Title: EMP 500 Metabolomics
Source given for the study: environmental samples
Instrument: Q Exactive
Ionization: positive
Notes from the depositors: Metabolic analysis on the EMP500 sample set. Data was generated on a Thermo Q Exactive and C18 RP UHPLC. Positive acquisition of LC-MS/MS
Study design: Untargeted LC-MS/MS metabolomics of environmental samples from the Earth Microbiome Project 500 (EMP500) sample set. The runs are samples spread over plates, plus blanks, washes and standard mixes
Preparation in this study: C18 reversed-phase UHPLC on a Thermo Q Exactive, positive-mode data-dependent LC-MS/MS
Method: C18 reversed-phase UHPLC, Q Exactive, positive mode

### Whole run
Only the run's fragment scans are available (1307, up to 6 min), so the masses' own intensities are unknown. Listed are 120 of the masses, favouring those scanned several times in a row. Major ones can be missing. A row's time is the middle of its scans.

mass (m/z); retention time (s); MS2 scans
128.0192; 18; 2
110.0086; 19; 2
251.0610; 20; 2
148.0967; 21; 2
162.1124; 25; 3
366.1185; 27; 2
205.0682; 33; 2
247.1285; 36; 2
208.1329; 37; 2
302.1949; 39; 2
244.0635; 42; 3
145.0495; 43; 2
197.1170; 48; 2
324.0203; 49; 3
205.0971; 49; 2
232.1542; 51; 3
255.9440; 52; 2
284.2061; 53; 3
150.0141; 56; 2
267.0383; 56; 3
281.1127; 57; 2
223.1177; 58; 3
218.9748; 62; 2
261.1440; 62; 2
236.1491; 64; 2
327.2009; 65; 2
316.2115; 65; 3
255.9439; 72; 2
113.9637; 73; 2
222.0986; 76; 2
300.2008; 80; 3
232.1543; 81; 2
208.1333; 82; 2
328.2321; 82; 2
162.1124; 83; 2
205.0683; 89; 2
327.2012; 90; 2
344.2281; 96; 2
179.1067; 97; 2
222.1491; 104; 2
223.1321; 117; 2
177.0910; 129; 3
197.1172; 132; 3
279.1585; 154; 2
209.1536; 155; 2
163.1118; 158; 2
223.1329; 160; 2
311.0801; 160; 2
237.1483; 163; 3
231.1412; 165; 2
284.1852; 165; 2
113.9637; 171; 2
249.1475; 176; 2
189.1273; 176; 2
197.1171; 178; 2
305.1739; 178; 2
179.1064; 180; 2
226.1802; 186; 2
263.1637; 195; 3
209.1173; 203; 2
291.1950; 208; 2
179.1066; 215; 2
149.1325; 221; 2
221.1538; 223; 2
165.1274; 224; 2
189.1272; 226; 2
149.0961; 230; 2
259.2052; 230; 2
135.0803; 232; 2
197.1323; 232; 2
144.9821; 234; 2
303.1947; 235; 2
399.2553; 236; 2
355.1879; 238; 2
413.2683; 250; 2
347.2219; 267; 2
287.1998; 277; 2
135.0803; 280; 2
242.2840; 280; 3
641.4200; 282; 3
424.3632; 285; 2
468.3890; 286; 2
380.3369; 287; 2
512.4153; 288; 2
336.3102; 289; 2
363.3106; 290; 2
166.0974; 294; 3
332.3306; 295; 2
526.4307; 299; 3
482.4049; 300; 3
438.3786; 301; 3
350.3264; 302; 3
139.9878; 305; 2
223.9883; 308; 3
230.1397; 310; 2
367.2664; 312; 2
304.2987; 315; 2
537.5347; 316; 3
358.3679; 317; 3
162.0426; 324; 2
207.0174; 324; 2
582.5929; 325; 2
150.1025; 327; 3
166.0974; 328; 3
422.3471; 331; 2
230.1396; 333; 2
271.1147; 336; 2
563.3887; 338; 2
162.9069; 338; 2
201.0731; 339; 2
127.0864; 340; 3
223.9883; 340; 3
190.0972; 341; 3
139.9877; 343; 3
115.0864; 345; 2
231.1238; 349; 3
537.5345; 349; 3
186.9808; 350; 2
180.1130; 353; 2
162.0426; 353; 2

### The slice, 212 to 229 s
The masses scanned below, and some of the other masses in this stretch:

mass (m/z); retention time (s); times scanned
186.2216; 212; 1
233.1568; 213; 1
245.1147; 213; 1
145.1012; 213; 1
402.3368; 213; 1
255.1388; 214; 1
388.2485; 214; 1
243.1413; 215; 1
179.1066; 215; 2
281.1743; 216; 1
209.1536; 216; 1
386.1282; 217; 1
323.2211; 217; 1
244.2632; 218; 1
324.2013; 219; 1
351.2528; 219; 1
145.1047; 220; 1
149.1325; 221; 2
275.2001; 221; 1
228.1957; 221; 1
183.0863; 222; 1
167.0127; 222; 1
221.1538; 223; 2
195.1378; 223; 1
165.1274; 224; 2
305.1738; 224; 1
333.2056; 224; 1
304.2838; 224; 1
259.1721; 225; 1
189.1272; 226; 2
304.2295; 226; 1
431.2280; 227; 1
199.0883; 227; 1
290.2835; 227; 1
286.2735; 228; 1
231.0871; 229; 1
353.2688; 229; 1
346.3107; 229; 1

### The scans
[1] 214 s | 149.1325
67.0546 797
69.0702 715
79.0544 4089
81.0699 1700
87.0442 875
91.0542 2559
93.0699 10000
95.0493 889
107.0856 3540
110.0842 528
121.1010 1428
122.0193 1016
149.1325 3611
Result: Ion formula C11H17+; adduct and structure open. (p = 0.99).
Peak assignments: m/z 149.1325 precursor; m/z 121.1010 C9H13+; m/z 107.0856 C8H11+; m/z 93.0699 C7H9+; m/z 91.0542 C7H7+; m/z 81.0699 C6H9+; m/z 79.0544 C6H7+; m/z 69.0702 C5H9+; m/z 67.0546 C5H7+

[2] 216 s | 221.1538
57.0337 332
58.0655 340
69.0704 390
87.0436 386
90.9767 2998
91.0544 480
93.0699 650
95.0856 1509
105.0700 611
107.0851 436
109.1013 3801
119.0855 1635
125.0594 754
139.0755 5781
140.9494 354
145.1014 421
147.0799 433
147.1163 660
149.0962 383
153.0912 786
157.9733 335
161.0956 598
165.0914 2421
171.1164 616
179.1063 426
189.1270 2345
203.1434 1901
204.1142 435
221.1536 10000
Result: Ion C14H21O2+, likely [M+H]+ of C14H20O2; structure open. (p = 0.92).
Peak assignments: m/z 221.1536 precursor; m/z 203.1434 C14H19O+; m/z 189.1270 C13H17O+; m/z 179.1063 C11H15O2+; m/z 171.1164 C13H15+; m/z 165.0914 C10H13O2+; m/z 161.0956 C11H13O+; m/z 153.0912 C9H13O2+; m/z 149.0962 C10H13O+; m/z 147.1163 C11H15+; m/z 147.0799 C10H11O+; m/z 145.1014 C11H13+; m/z 139.0755 C8H11O2+; m/z 125.0594 C7H9O2+; m/z 119.0855 C9H11+; m/z 109.1013 C8H13+; m/z 107.0851 C8H11+; m/z 105.0700 C8H9+; m/z 95.0856 C7H11+; m/z 93.0699 C7H9+; m/z 91.0544 C7H7+; m/z 87.0436 C4H7O2+; m/z 69.0704 C5H9+; m/z 57.0337 C3H5O+
Possible structures for C14H20O2 [M+H]+ (probability): COC(=O)C1=CC2(CC1)C(C)=CCCC2C 11%; C=C1CCCC2(C)C=C(C(=O)OC)CCC12 8%; other 81%

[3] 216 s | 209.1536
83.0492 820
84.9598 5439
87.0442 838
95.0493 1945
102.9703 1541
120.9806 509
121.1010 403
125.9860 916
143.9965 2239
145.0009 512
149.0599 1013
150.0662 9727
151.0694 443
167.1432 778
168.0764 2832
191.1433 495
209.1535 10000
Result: Ion formula C13H21O2+; adduct and structure open. A better scan would help confirm this.

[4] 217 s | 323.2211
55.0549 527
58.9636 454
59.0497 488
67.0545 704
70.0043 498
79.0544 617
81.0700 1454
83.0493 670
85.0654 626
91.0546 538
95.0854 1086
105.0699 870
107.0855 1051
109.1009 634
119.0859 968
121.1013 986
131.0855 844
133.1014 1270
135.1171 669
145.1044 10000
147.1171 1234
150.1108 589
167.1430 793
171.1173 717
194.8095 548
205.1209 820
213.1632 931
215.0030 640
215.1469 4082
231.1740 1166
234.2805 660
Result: Tentative composition C19H31O4+. Much of the strong signal is not assigned to this ion.

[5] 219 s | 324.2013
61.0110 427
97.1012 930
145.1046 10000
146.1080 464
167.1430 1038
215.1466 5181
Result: Tentative composition C14H30NO7+. This ion alone may not settle the call. Much of the strong signal is not assigned to this ion.

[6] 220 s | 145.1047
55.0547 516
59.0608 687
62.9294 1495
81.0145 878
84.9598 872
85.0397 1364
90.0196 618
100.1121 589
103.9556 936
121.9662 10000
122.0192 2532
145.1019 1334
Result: Fragments with one fitting formula: 55.0547 C4H7+. No formula scored well. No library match.

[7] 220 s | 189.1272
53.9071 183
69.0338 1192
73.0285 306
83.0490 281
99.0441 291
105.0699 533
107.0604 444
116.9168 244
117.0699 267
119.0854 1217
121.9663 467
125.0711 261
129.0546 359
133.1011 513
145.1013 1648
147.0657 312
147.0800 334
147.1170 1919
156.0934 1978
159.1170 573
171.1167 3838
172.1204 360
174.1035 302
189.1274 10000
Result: Ion formula C13H17O+; adduct and structure open. (p = 1.00).
Peak assignments: m/z 189.1274 precursor; m/z 171.1167 C13H15+; m/z 159.1170 C12H15+; m/z 156.0934 C12H12+•; m/z 147.1170 C11H15+; m/z 147.0800 C10H11O+; m/z 145.1013 C11H13+; m/z 133.1011 C10H13+; m/z 119.0854 C9H11+; m/z 117.0699 C9H9+; m/z 105.0699 C8H9+; m/z 83.0490 C5H7O+; m/z 69.0338 C4H5O+

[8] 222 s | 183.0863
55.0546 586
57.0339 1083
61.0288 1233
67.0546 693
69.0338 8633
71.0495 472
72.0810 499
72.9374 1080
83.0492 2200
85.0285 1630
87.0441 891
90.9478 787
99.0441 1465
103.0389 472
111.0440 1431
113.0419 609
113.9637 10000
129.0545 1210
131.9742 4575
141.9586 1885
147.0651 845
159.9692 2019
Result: Ion C6H15O6+, likely [M+H]+ of C6H14O6; structure open. Much of the strong signal is not assigned to this ion.

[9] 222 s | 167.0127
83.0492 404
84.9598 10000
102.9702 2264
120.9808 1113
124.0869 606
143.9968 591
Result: Likely calcium adduct ion: CaC5H7N2O2+. (p = 0.89)

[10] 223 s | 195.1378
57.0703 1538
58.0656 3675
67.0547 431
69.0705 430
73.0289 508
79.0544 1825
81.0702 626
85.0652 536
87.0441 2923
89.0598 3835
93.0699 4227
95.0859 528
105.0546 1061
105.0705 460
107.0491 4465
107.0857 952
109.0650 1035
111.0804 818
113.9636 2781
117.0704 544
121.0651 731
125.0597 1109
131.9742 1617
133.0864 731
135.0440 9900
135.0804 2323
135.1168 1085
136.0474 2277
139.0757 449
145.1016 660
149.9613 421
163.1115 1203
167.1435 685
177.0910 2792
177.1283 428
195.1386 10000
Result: Ion formula C12H19O2+; adduct and structure open. (p = 0.99).
Peak assignments: m/z 195.1386 precursor; m/z 177.1283 C12H17O+; m/z 167.1435 C11H19O+; m/z 163.1115 C11H15O+; m/z 145.1016 C11H13+; m/z 139.0757 C8H11O2+; m/z 135.1168 C10H15+; m/z 135.0804 C9H11O+; m/z 125.0597 C7H9O2+; m/z 121.0651 C8H9O+; m/z 117.0704 C9H9+; m/z 111.0804 C7H11O+; m/z 109.0650 C7H9O+; m/z 107.0857 C8H11+; m/z 107.0491 C7H7O+; m/z 105.0705 C8H9+; m/z 95.0859 C7H11+; m/z 93.0699 C7H9+; m/z 87.0441 C4H7O2+; m/z 85.0652 C5H9O+; m/z 81.0702 C6H9+; m/z 79.0544 C6H7+; m/z 73.0289 C3H5O2+; m/z 69.0705 C5H9+; m/z 67.0547 C5H7+; m/z 57.0703 C4H9+
Possible structures for C12H18O2 [M+H]+ (probability): C=C(C)C1CC=C(C)C(OC(C)=O)C1 10%; other 90%

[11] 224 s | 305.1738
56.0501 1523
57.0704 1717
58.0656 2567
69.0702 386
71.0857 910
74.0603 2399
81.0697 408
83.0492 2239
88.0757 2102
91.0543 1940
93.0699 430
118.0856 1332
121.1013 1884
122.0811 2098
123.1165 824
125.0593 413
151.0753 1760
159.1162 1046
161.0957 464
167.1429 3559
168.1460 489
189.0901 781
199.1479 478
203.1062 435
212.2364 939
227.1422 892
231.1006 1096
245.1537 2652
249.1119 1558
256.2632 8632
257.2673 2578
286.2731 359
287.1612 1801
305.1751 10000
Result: Ion formula C18H25O4+; adduct and structure open. A better scan would help confirm this.

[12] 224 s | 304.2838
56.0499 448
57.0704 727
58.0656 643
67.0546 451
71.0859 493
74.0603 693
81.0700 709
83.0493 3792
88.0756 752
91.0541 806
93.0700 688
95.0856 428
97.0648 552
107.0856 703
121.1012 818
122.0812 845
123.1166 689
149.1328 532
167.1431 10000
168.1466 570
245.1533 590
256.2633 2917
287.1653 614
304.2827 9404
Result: Tentative composition C17H38NO3+. (p = 0.61).
Peak assignments: m/z 304.2827 precursor; m/z 256.2633 C16H34NO+; m/z 167.1431 C11H19O+; m/z 149.1328 C11H17+; m/z 123.1166 C9H15+; m/z 122.0812 C4H12NO3+; m/z 121.1012 C9H13+; m/z 107.0856 C8H11+; m/z 97.0648 C6H9O+; m/z 95.0856 C7H11+; m/z 93.0700 C7H9+; m/z 91.0541 C7H7+; m/z 88.0756 C4H10NO+; m/z 83.0493 C5H7O+; m/z 81.0700 C6H9+; m/z 74.0603 C3H8NO+; m/z 71.0859 C5H11+; m/z 67.0546 C5H7+; m/z 58.0656 C3H8N+; m/z 57.0704 C4H9+; m/z 56.0499 C3H6N+

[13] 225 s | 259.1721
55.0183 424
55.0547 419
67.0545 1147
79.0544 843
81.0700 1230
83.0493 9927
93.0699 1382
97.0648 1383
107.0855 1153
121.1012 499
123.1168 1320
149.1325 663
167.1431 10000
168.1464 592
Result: Tentative composition C14H27O2S+. This ion alone may not settle the call. (p = 0.70).
Peak assignments: m/z 167.1431 C11H19O+; m/z 149.1325 C11H17+; m/z 123.1168 C9H15+; m/z 121.1012 C9H13+; m/z 107.0855 C8H11+; m/z 97.0648 C6H9O+; m/z 93.0699 C7H9+; m/z 83.0493 C5H7O+; m/z 81.0700 C6H9+; m/z 79.0544 C6H7+; m/z 67.0545 C5H7+; m/z 55.0547 C4H7+; m/z 55.0183 C3H3O+

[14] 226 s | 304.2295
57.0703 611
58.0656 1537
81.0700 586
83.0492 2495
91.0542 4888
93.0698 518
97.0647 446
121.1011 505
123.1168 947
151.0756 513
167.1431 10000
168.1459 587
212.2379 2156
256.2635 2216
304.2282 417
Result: Fragments with one fitting formula: 93.0698 C7H9+, 91.0542 C7H7+, 83.0492 C5H7O+, 81.0700 C6H9+, 58.0656 C3H8N+, 57.0703 C4H9+. Tentative formulas, best first: C16H34NO2S+ 0.22. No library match.

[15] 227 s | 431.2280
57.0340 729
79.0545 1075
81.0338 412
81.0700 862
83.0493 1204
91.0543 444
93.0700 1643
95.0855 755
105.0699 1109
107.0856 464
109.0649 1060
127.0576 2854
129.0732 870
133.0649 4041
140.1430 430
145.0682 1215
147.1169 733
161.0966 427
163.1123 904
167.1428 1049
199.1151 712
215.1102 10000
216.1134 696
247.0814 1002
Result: Fragments with one fitting formula: 163.1123 C11H15O+, 147.1169 C11H15+, 109.0649 C7H9O+, 105.0699 C8H9+, 95.0855 C7H11+, 93.0700 C7H9+, 83.0493 C5H7O+, 81.0700 C6H9+, 79.0545 C6H7+, 57.0340 C3H5O+. Tentative formulas, best first: C22H39O4S2+ 0.10. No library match.

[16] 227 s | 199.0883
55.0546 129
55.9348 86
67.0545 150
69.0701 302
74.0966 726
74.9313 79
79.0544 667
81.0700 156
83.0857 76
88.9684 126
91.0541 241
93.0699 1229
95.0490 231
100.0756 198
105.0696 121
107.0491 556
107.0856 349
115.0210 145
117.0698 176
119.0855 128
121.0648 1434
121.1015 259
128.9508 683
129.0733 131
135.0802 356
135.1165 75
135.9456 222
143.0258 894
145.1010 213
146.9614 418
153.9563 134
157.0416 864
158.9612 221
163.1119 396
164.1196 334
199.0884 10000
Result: Tentative composition C11H16ClO+. (p = 0.80).
Peak assignments: m/z 199.0884 precursor; m/z 164.1196 C11H16O+•; m/z 163.1119 C11H15O+; m/z 157.0416 C8H10ClO+; m/z 145.1010 C11H13+; m/z 143.0258 C7H8ClO+; m/z 135.1165 C10H15+; m/z 135.0802 C9H11O+; m/z 121.1015 C9H13+; m/z 121.0648 C8H9O+; m/z 119.0855 C9H11+; m/z 117.0698 C9H9+; m/z 107.0856 C8H11+; m/z 107.0491 C7H7O+; m/z 105.0696 C8H9+; m/z 95.0490 C6H7O+; m/z 93.0699 C7H9+; m/z 91.0541 C7H7+; m/z 83.0857 C6H11+; m/z 81.0700 C6H9+; m/z 79.0544 C6H7+; m/z 69.0701 C5H9+; m/z 67.0545 C5H7+; m/z 55.0546 C4H7+

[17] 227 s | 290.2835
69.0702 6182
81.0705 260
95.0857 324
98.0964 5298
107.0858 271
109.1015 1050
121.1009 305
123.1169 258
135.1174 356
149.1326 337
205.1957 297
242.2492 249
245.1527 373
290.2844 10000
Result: Ion formula C20H36N+; adduct and structure open. (p = 1.00).
Peak assignments: m/z 290.2844 precursor; m/z 205.1957 C15H25+; m/z 149.1326 C11H17+; m/z 135.1174 C10H15+; m/z 123.1169 C9H15+; m/z 121.1009 C9H13+; m/z 109.1015 C8H13+; m/z 107.0858 C8H11+; m/z 98.0964 C6H12N+; m/z 95.0857 C7H11+; m/z 81.0705 C6H9+; m/z 69.0702 C5H9+

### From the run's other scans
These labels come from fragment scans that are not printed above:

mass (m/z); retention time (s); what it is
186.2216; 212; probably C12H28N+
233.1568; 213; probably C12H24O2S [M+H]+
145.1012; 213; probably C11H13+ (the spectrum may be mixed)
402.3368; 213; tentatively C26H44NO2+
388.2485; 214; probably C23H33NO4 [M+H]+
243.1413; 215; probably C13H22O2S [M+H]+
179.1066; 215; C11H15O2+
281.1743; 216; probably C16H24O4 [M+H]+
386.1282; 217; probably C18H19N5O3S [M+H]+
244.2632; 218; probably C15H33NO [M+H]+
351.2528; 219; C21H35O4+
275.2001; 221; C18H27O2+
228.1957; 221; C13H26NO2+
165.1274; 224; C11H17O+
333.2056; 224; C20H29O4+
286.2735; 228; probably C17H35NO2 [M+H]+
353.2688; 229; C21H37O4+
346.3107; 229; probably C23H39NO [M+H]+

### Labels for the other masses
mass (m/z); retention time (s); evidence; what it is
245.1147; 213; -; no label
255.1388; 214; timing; probably [M+Na]+ of the molecule that gives 233.1568 (C12H24O2S)
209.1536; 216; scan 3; probably C13H21O2+
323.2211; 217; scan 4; tentatively C19H31O4+ (the spectrum may be mixed)
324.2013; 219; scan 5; tentatively C14H30NO7+ (the spectrum may be mixed)
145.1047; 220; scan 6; no label
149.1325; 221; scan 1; C11H17+
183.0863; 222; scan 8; probably C6H14O6 [M+H]+ (the spectrum may be mixed)
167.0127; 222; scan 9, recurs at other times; probably a calcium adduct ion (perhaps background, or a peak's tail)
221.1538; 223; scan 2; probably C14H20O2 [M+H]+
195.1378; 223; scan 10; C12H19O2+
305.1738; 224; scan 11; probably C18H25O4+
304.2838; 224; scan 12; tentatively C17H38NO3+
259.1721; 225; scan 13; tentatively C14H27O2S+
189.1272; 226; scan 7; C13H17O+
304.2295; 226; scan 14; no label
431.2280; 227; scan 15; no label
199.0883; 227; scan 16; tentatively C11H16ClO+
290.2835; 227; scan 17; C20H36N+
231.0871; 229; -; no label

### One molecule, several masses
- At 213 s, 2 masses probably come from one molecule, C12H24O2S: 233.1568 [M+H]+ and 255.1388 [M+Na]+.